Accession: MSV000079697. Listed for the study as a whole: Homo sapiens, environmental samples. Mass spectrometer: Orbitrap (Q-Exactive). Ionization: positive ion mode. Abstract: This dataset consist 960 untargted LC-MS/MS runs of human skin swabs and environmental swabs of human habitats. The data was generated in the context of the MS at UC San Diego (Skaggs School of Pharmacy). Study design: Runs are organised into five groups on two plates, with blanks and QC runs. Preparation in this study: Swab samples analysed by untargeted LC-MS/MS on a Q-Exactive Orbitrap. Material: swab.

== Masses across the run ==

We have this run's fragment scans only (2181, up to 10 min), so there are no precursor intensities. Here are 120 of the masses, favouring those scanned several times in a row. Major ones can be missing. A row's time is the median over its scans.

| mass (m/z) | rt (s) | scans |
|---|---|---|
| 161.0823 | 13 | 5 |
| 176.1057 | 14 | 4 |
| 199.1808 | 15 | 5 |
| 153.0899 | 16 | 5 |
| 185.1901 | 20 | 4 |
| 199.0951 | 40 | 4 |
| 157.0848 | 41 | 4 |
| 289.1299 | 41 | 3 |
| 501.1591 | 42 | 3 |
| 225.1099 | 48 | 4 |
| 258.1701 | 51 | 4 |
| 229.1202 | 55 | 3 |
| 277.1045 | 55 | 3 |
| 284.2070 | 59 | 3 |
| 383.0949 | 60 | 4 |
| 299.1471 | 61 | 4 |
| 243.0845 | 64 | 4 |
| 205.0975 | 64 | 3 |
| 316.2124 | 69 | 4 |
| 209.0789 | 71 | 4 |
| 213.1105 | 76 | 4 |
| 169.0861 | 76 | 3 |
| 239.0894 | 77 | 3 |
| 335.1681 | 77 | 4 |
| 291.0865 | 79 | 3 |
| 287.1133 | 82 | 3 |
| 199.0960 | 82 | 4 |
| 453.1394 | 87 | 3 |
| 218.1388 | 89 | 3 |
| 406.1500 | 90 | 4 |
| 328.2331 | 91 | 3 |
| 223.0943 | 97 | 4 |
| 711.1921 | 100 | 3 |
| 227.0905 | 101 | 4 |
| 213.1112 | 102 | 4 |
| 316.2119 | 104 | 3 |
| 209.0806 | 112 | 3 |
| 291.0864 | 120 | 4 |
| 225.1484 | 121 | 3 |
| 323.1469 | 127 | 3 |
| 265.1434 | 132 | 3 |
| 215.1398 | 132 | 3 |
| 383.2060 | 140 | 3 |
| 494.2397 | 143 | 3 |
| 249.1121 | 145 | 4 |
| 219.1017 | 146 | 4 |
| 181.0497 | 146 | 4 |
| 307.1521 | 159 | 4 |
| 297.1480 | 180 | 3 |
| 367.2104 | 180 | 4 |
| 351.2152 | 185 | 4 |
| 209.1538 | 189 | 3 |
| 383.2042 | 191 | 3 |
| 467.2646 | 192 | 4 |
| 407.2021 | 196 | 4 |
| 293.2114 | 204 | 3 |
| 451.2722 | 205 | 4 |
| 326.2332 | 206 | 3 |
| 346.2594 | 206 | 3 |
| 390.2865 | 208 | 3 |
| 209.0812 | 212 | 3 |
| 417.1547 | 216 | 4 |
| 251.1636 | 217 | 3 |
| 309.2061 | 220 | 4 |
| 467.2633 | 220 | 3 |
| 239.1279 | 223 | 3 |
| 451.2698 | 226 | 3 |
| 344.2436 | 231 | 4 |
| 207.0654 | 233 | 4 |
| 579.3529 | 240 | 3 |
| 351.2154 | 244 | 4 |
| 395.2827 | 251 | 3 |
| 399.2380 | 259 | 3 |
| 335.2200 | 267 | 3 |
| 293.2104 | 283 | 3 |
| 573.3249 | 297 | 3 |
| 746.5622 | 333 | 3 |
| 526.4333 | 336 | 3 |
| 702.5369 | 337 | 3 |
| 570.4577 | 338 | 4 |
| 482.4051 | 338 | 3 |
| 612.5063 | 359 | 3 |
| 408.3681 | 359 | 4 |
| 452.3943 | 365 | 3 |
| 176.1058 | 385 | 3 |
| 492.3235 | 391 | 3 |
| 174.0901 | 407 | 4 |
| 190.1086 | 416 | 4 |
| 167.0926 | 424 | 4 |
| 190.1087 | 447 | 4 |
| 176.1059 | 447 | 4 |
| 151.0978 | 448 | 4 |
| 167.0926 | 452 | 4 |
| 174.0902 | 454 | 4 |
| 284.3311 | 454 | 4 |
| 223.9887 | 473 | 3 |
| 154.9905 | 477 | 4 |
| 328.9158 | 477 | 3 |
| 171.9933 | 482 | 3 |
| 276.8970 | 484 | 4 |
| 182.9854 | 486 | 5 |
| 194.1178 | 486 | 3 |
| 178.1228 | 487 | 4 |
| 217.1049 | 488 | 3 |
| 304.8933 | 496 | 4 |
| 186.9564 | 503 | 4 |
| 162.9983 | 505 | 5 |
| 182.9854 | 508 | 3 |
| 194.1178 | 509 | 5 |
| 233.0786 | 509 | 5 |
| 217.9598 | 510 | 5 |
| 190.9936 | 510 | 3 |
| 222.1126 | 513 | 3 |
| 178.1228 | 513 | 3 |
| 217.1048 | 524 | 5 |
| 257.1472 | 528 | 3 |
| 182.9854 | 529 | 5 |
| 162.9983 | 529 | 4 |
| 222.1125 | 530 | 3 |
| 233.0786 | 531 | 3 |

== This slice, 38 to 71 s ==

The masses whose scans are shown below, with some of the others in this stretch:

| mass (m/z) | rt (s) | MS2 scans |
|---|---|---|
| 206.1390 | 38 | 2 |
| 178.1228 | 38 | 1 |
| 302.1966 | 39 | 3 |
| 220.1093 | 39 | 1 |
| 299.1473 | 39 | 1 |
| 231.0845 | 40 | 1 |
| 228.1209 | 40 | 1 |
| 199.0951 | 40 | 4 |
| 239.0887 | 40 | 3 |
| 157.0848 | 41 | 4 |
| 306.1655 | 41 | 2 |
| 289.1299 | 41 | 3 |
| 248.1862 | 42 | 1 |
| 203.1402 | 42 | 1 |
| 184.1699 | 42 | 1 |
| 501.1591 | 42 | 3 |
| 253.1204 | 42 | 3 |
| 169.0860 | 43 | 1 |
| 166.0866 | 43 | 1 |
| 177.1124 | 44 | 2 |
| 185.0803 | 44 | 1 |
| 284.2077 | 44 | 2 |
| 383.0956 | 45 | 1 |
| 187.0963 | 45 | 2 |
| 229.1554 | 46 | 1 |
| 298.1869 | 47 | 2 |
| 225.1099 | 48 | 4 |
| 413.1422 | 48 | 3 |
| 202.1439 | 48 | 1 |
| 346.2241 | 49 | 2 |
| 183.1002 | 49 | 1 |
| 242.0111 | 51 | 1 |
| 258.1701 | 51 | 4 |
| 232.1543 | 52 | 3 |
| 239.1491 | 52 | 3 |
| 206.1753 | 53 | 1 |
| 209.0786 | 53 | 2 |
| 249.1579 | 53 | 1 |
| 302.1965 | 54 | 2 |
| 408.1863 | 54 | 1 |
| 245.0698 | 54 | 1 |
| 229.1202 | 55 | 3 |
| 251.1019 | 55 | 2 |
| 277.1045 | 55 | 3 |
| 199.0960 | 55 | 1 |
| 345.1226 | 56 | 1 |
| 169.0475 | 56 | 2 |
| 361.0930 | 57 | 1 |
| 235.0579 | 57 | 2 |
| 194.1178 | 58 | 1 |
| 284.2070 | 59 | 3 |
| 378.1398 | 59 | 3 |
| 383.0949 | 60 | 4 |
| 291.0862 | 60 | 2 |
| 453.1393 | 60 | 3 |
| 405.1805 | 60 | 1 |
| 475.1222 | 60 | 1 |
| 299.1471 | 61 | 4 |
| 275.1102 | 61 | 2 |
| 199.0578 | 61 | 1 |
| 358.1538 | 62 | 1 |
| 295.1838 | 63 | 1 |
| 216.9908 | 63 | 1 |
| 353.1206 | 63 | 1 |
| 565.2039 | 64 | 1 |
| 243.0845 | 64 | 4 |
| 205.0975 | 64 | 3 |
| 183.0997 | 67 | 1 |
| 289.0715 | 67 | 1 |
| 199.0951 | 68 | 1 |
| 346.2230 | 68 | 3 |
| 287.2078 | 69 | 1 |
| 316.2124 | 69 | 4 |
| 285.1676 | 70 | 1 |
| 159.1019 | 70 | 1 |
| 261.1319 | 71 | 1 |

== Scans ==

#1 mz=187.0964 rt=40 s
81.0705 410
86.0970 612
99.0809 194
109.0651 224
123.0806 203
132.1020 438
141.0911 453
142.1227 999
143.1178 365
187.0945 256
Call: Precursor loses CH2O2 to 141.0911. Low-mass fragments fit 141.0911 C8H13O2+, 109.0651 C7H9O+, 99.0809 C6H11O+, 81.0705 C6H9+. No confident formula. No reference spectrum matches.

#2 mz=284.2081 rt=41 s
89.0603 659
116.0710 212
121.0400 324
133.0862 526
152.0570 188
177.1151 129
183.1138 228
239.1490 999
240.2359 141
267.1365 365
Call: Tentative composition C12H30NO6+. Likely class: Organooxygen compounds. This scan alone may not settle the call.
Fragment ions:
239.1490 C10H23O6+
133.0862 C6H13O3+
89.0603 C4H9O2+

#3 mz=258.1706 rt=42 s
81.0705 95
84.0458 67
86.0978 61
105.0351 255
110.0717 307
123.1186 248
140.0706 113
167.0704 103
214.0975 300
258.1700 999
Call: Tentative composition C13H24NO4+. This scan alone may not settle the call.

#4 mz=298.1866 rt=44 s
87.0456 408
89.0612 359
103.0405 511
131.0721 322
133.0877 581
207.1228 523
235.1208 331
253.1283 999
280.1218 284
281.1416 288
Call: The ion is C12H28NO7+. This scan alone may not settle the call.

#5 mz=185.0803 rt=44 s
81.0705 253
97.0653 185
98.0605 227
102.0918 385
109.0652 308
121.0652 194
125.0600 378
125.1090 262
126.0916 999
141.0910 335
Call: C9H13O4+; most likely C9H12O4 as [M+H]+. No structure assigned.
Fragment ions:
141.0910 C8H13O2+
125.0600 C7H9O2+
121.0652 C8H9O+
109.0652 C7H9O+
97.0653 C6H9O+
81.0705 C6H9+
Candidates for C9H12O4 [M+H]+, with the chance of each:
Vanylglycol, COc1cc(C(O)CO)ccc1O: 15%
other: 85%

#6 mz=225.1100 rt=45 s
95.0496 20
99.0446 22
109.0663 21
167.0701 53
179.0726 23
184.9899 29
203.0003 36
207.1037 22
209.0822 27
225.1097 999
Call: Tentative composition C10H18NaO4+. This scan alone may not settle the call.

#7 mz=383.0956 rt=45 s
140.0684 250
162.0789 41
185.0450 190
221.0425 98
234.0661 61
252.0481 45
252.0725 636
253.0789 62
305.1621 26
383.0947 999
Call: Tentative composition C15H20NaO10+.

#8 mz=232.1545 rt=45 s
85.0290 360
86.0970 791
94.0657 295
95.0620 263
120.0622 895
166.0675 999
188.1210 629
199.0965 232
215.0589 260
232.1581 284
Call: The ion is C11H22NO4+. Much of the strong signal is not assigned to this ion.

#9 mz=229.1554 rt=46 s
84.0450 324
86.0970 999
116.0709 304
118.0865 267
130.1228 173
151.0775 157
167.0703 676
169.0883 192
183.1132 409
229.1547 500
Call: C11H21N2O3+; most likely C11H20N2O3 as [M+H]+. No structure assigned.
Fragment ions:
229.1547 C11H21N2O3+ (precursor)
183.1132 C9H15N2O2+
130.1228 C7H16NO+
118.0865 C5H12NO2+
116.0709 C5H10NO2+
86.0970 C5H12N+
84.0450 C4H6NO+

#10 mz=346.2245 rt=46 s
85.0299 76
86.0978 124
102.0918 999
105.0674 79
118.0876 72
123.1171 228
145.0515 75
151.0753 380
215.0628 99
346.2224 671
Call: Low-mass fragments fit 145.0515 C7H5N4+, 123.1171 C9H15+, 102.0918 C5H12NO+. No confident formula. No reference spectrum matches.

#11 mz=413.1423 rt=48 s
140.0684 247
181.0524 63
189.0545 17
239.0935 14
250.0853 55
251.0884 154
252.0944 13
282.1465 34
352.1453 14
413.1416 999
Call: The ion is C17H26NaO10+. This scan alone may not settle the call.

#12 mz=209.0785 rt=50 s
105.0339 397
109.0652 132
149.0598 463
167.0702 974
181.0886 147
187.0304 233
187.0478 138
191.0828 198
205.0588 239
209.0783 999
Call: Tentative composition C9H14NaO4+. This scan alone may not settle the call.
Fragment ions:
209.0783 C9H14NaO4+ (precursor)
167.0702 C9H11O3+
149.0598 C9H9O2+
109.0652 C7H9O+
105.0339 C7H5O+

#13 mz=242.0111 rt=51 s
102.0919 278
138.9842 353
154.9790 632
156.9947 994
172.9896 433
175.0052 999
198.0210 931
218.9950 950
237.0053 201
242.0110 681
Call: Likely iron adduct ion: FeC8H12NO4+.

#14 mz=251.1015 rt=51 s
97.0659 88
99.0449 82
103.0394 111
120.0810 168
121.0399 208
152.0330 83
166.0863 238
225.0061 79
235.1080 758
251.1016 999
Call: Low-mass fragments fit 120.0810 C8H10N+, 103.0394 C4H7O3+. No confident formula. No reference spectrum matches.

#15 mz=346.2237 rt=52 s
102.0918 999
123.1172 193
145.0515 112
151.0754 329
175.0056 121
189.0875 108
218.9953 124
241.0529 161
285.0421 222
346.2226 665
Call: Tentative composition C17H32NO6+.
Fragment ions:
346.2226 C17H32NO6+ (precursor)
151.0754 C9H11O2+
145.0515 C9H7NO+•
123.1172 C9H15+
102.0918 C5H12NO+

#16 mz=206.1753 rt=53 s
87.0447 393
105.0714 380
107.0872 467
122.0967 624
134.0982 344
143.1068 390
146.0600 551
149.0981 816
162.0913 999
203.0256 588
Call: Tentative composition C10H24NO3+. This scan alone may not settle the call. Much of the strong signal is not assigned to this ion.

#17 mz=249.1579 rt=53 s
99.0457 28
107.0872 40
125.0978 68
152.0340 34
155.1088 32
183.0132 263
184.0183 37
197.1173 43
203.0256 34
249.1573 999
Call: Tentative composition C12H22N2NaO2+. This scan alone may not settle the call.

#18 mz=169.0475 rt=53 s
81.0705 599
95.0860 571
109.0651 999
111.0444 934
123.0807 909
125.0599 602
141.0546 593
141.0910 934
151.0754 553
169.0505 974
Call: No confident formula. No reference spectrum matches.

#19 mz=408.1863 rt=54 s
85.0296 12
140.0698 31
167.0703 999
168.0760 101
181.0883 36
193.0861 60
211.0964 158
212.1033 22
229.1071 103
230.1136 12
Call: Tentatively COc1cc(CC(O)CO)cc(OC)c1OC1OC(CO)C(O)C(O)C1O or a related isomer (C17H26O10, [M+NH4]+).
Fragment ions:
229.1071 C11H17O5+
211.0964 C11H15O4+
193.0861 C11H13O3+
167.0703 C9H11O3+

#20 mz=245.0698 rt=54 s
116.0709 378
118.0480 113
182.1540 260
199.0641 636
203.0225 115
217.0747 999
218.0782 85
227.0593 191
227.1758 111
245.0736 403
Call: Reads as metal adduct ion. This scan alone may not settle the call.

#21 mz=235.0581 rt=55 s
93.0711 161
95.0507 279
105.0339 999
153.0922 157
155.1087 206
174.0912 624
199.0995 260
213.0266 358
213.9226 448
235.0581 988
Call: Tentative composition C10H12NaO5+. This scan alone may not settle the call.

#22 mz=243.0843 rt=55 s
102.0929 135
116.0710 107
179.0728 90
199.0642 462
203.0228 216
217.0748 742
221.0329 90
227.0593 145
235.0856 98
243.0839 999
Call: The ion is C9H16NaO6+. Another ion of the same compound would help confirm this. Much of the strong signal is not assigned to this ion.

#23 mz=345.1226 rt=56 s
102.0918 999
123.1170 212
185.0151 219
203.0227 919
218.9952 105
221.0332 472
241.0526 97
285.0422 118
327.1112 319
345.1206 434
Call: Low-mass fragments fit 123.1170 C9H15+, 102.0918 C5H12NO+. No confident formula. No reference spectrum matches.

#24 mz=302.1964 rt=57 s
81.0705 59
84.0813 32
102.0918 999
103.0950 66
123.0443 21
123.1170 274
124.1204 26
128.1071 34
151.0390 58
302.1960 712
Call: Tentatively CC1(C)CC(OC(=O)CCC(=O)O)CC(C)(C)N1CCO (C15H27NO5, [M+H]+).
Fragment ions:
302.1960 C15H28NO5+ (precursor)
151.0390 C8H7O3+
123.1170 C9H15+
102.0918 C5H12NO+
81.0705 C6H9+
Candidates for C15H27NO5 [M+H]+, with the chance of each:
CC1(C)CC(OC(=O)CCC(=O)O)CC(C)(C)N1CCO: 66%
CC1(C)CC(O)CC(C)(C)N1CCOC(=O)CCC(=O)O: 5%
CCON1C(C)(C)CC(OC(=O)CCC(=O)O)CC1(C)C: 4%
CC(O)N1C(C)(C)CC(OC(=O)CCC(=O)O)CC1(C)C: 3%
other: 22%

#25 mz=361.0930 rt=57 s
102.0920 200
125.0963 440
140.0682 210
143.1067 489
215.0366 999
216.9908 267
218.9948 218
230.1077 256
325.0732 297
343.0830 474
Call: Precursor loses H2O to 343.0830, 2 H2O to 325.0732. Low-mass fragments fit 143.1067 C8H15O2+, 102.0920 C5H12NO+. No confident formula. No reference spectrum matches.

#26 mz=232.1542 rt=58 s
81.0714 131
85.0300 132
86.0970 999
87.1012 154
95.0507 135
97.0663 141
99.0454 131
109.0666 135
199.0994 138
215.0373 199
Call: The ion is C11H22NO4+.

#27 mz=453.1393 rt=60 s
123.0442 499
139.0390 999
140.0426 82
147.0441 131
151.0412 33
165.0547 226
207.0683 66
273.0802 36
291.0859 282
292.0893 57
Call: Tentatively Catechin 7-O-glucopyranoside, OCC1OC(Oc2cc(O)c3c(c2)OC(c2ccc(O)c(O)c2)C(O)C3)C(O)C(O)C1O or a related isomer (C21H24O11, [M+H]+). Likely class: Flavonoids.
Fragment ions:
291.0859 C15H15O6+
165.0547 C9H9O3+
147.0441 C9H7O2+
139.0390 C7H7O3+
123.0442 C7H7O2+

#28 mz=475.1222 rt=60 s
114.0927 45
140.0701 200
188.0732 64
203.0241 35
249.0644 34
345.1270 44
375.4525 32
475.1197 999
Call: Appears at about the same time as scan 27, and together they fit one molecule, C21H24O11, as [M+H]+ there and [M+Na]+ here. The ion is then C21H24NaO11+.

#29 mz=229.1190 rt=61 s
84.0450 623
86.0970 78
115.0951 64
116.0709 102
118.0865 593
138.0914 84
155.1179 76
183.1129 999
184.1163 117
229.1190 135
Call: C10H16N2O4, [M+H]+: Pyroglutamylvaline or an isomer (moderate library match). C1CC(C(=O)NC(C(=O)O)C(C)C)NC1=O.
Fragment ions:
229.1190 C10H17N2O4+ (precursor)
183.1129 C9H15N2O2+
155.1179 C8H15N2O+
138.0914 C8H12NO+
118.0865 C5H12NO2+
116.0709 C5H10NO2+
86.0970 C5H12N+
84.0450 C4H6NO+

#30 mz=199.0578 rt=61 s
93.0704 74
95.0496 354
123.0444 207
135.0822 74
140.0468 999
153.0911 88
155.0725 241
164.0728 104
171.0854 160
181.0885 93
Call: Tentative composition C7H12NaO5+. The call may need more than this one scan.
Fragment ions:
140.0468 C7H8O3+•
123.0444 C7H7O2+
95.0496 C6H7O+

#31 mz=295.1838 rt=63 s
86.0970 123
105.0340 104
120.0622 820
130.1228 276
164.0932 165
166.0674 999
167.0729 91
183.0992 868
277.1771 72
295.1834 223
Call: Low-mass fragments fit 130.1228 C7H16NO+, 86.0970 C5H12N+. No confident formula. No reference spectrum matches.

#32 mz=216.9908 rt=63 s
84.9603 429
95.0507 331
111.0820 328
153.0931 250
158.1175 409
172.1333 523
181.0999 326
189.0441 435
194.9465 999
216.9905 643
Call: No confident formula. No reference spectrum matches.

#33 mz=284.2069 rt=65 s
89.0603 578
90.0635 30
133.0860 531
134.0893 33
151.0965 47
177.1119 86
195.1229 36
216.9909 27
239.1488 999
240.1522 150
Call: Tentatively 3,6,9,12,15-Pentaoxaheptadecan-1-ol, CCOCCOCCOCCOCCOCCO (C12H26O6, [M+NH4]+). Likely class: Organooxygen compounds.
Fragment ions:
239.1488 C10H23O6+
151.0965 C6H15O4+
133.0860 C6H13O3+
89.0603 C4H9O2+
Candidates for C12H26O6 [M+NH4]+, with the chance of each:
3,6,9,12,15-Pentaoxaheptadecan-1-ol, CCOCCOCCOCCOCCOCCO: 55%
other: 45%

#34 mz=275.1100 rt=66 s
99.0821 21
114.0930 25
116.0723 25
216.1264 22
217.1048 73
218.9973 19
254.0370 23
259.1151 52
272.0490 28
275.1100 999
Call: Tentative composition C10H20NaO7+. This scan alone may not settle the call.

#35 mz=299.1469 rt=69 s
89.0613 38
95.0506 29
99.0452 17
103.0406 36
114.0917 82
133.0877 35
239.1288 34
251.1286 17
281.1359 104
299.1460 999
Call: Precursor loses H2O to 281.1359. Low-mass fragments fit 114.0917 C6H12NO+. No confident formula. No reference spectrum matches.

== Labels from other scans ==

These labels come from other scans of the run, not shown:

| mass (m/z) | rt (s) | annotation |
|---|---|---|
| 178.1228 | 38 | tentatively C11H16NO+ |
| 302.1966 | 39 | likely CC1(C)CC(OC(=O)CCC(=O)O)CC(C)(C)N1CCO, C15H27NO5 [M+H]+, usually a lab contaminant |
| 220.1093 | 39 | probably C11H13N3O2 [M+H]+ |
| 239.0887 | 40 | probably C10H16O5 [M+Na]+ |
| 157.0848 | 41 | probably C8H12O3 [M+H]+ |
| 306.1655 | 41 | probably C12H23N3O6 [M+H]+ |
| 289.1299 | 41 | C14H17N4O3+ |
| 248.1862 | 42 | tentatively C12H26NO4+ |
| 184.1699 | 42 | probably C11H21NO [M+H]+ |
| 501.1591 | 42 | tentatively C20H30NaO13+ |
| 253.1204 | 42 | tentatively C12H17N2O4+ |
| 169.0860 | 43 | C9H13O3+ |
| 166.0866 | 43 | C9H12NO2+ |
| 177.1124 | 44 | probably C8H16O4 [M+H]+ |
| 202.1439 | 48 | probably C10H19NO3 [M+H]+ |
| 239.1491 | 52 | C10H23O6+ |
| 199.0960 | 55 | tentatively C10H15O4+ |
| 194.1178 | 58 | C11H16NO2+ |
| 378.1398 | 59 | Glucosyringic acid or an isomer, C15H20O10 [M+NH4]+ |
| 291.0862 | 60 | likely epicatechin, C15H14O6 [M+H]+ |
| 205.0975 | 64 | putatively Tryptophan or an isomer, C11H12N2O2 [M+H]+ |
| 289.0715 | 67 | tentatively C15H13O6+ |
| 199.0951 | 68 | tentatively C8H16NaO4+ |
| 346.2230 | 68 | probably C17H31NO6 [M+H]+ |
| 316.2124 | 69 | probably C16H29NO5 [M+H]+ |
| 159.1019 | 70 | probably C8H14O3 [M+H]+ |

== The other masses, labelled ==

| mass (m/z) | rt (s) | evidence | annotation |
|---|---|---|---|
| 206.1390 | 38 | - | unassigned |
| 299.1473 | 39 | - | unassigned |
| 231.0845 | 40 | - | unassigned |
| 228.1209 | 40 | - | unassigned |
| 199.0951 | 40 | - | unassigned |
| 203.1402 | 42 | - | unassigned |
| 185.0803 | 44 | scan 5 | probably C9H12O4 [M+H]+ |
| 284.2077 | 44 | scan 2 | tentatively C12H30NO6+ |
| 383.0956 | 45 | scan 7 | tentatively C15H20NaO10+ |
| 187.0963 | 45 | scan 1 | unassigned |
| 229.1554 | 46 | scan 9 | probably C11H20N2O3 [M+H]+ |
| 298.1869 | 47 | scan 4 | probably C12H28NO7+ |
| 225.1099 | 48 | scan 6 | tentatively C10H18NaO4+ |
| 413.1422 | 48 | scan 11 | probably C17H26NaO10+ |
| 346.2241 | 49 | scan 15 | tentatively C17H32NO6+ |
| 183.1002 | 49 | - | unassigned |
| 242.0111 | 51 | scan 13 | probably an iron adduct ion |
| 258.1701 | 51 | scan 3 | tentatively C13H24NO4+ |
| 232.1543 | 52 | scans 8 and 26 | probably C11H22NO4+ (the spectrum may be mixed) |
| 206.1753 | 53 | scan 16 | tentatively C10H24NO3+ (the spectrum may be mixed) |
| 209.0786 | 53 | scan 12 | tentatively C9H14NaO4+ |
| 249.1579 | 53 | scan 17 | tentatively C12H22N2NaO2+ |
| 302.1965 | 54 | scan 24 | tentatively CC1(C)CC(OC(=O)CCC(=O)O)CC(C)(C)N1CCO, C15H27NO5 [M+H]+, usually a lab contaminant |
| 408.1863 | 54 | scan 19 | tentatively COc1cc(CC(O)CO)cc(OC)c1OC1OC(CO)C(O)C(O)C1O or an isomer, C17H26O10 [M+NH4]+ |
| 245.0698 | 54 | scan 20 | probably a metal adduct ion |
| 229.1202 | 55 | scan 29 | tentatively Pyroglutamylvaline or an isomer, C10H16N2O4 [M+H]+ |
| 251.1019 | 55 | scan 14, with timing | probably [M+Na]+ of the molecule that gives 229.1202 (tentatively Pyroglutamylvaline or an isomer) |
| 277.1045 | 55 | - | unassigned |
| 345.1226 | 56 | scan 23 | unassigned |
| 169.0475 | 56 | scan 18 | unassigned |
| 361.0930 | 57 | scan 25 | unassigned |
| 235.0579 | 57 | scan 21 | tentatively C10H12NaO5+ |
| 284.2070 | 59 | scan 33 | tentatively 3,6,9,12,15-Pentaoxaheptadecan-1-ol, C12H26O6 [M+NH4]+, usually a lab contaminant |
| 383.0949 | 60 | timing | probably [M+Na]+ of the molecule that gives 378.1398 (Glucosyringic acid or an isomer) |
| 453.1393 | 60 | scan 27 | tentatively Catechin 7-O-glucopyranoside or an isomer, C21H24O11 [M+H]+ |
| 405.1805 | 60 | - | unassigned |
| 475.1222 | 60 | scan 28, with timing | probably [M+Na]+ of the molecule that gives 453.1393 (tentatively Catechin 7-O-glucopyranoside or an isomer) |
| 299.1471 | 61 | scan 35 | unassigned |
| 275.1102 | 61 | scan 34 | tentatively C10H20NaO7+ |
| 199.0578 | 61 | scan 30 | tentatively C7H12NaO5+ |
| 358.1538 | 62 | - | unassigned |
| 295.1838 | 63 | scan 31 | unassigned |
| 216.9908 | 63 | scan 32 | unassigned |
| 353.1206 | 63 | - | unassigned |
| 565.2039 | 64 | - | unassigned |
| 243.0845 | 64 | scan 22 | probably C9H16NaO6+ (the spectrum may be mixed) |
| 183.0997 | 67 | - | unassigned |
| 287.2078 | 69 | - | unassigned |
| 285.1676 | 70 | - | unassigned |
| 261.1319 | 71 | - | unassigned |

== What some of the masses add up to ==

- At 55 s, 2 masses probably come from one molecule, tentatively Pyroglutamylvaline or an isomer (C10H16N2O4): 229.1202 [M+H]+ and 251.1019 [M+Na]+.
- At 59 s, 2 masses probably come from one molecule, Glucosyringic acid or an isomer (C15H20O10): 378.1398 [M+NH4]+ and 383.0949 [M+Na]+.
- At 60 s, 2 masses probably come from one molecule, tentatively Catechin 7-O-glucopyranoside or an isomer (C21H24O11): 453.1393 [M+H]+ and 475.1222 [M+Na]+.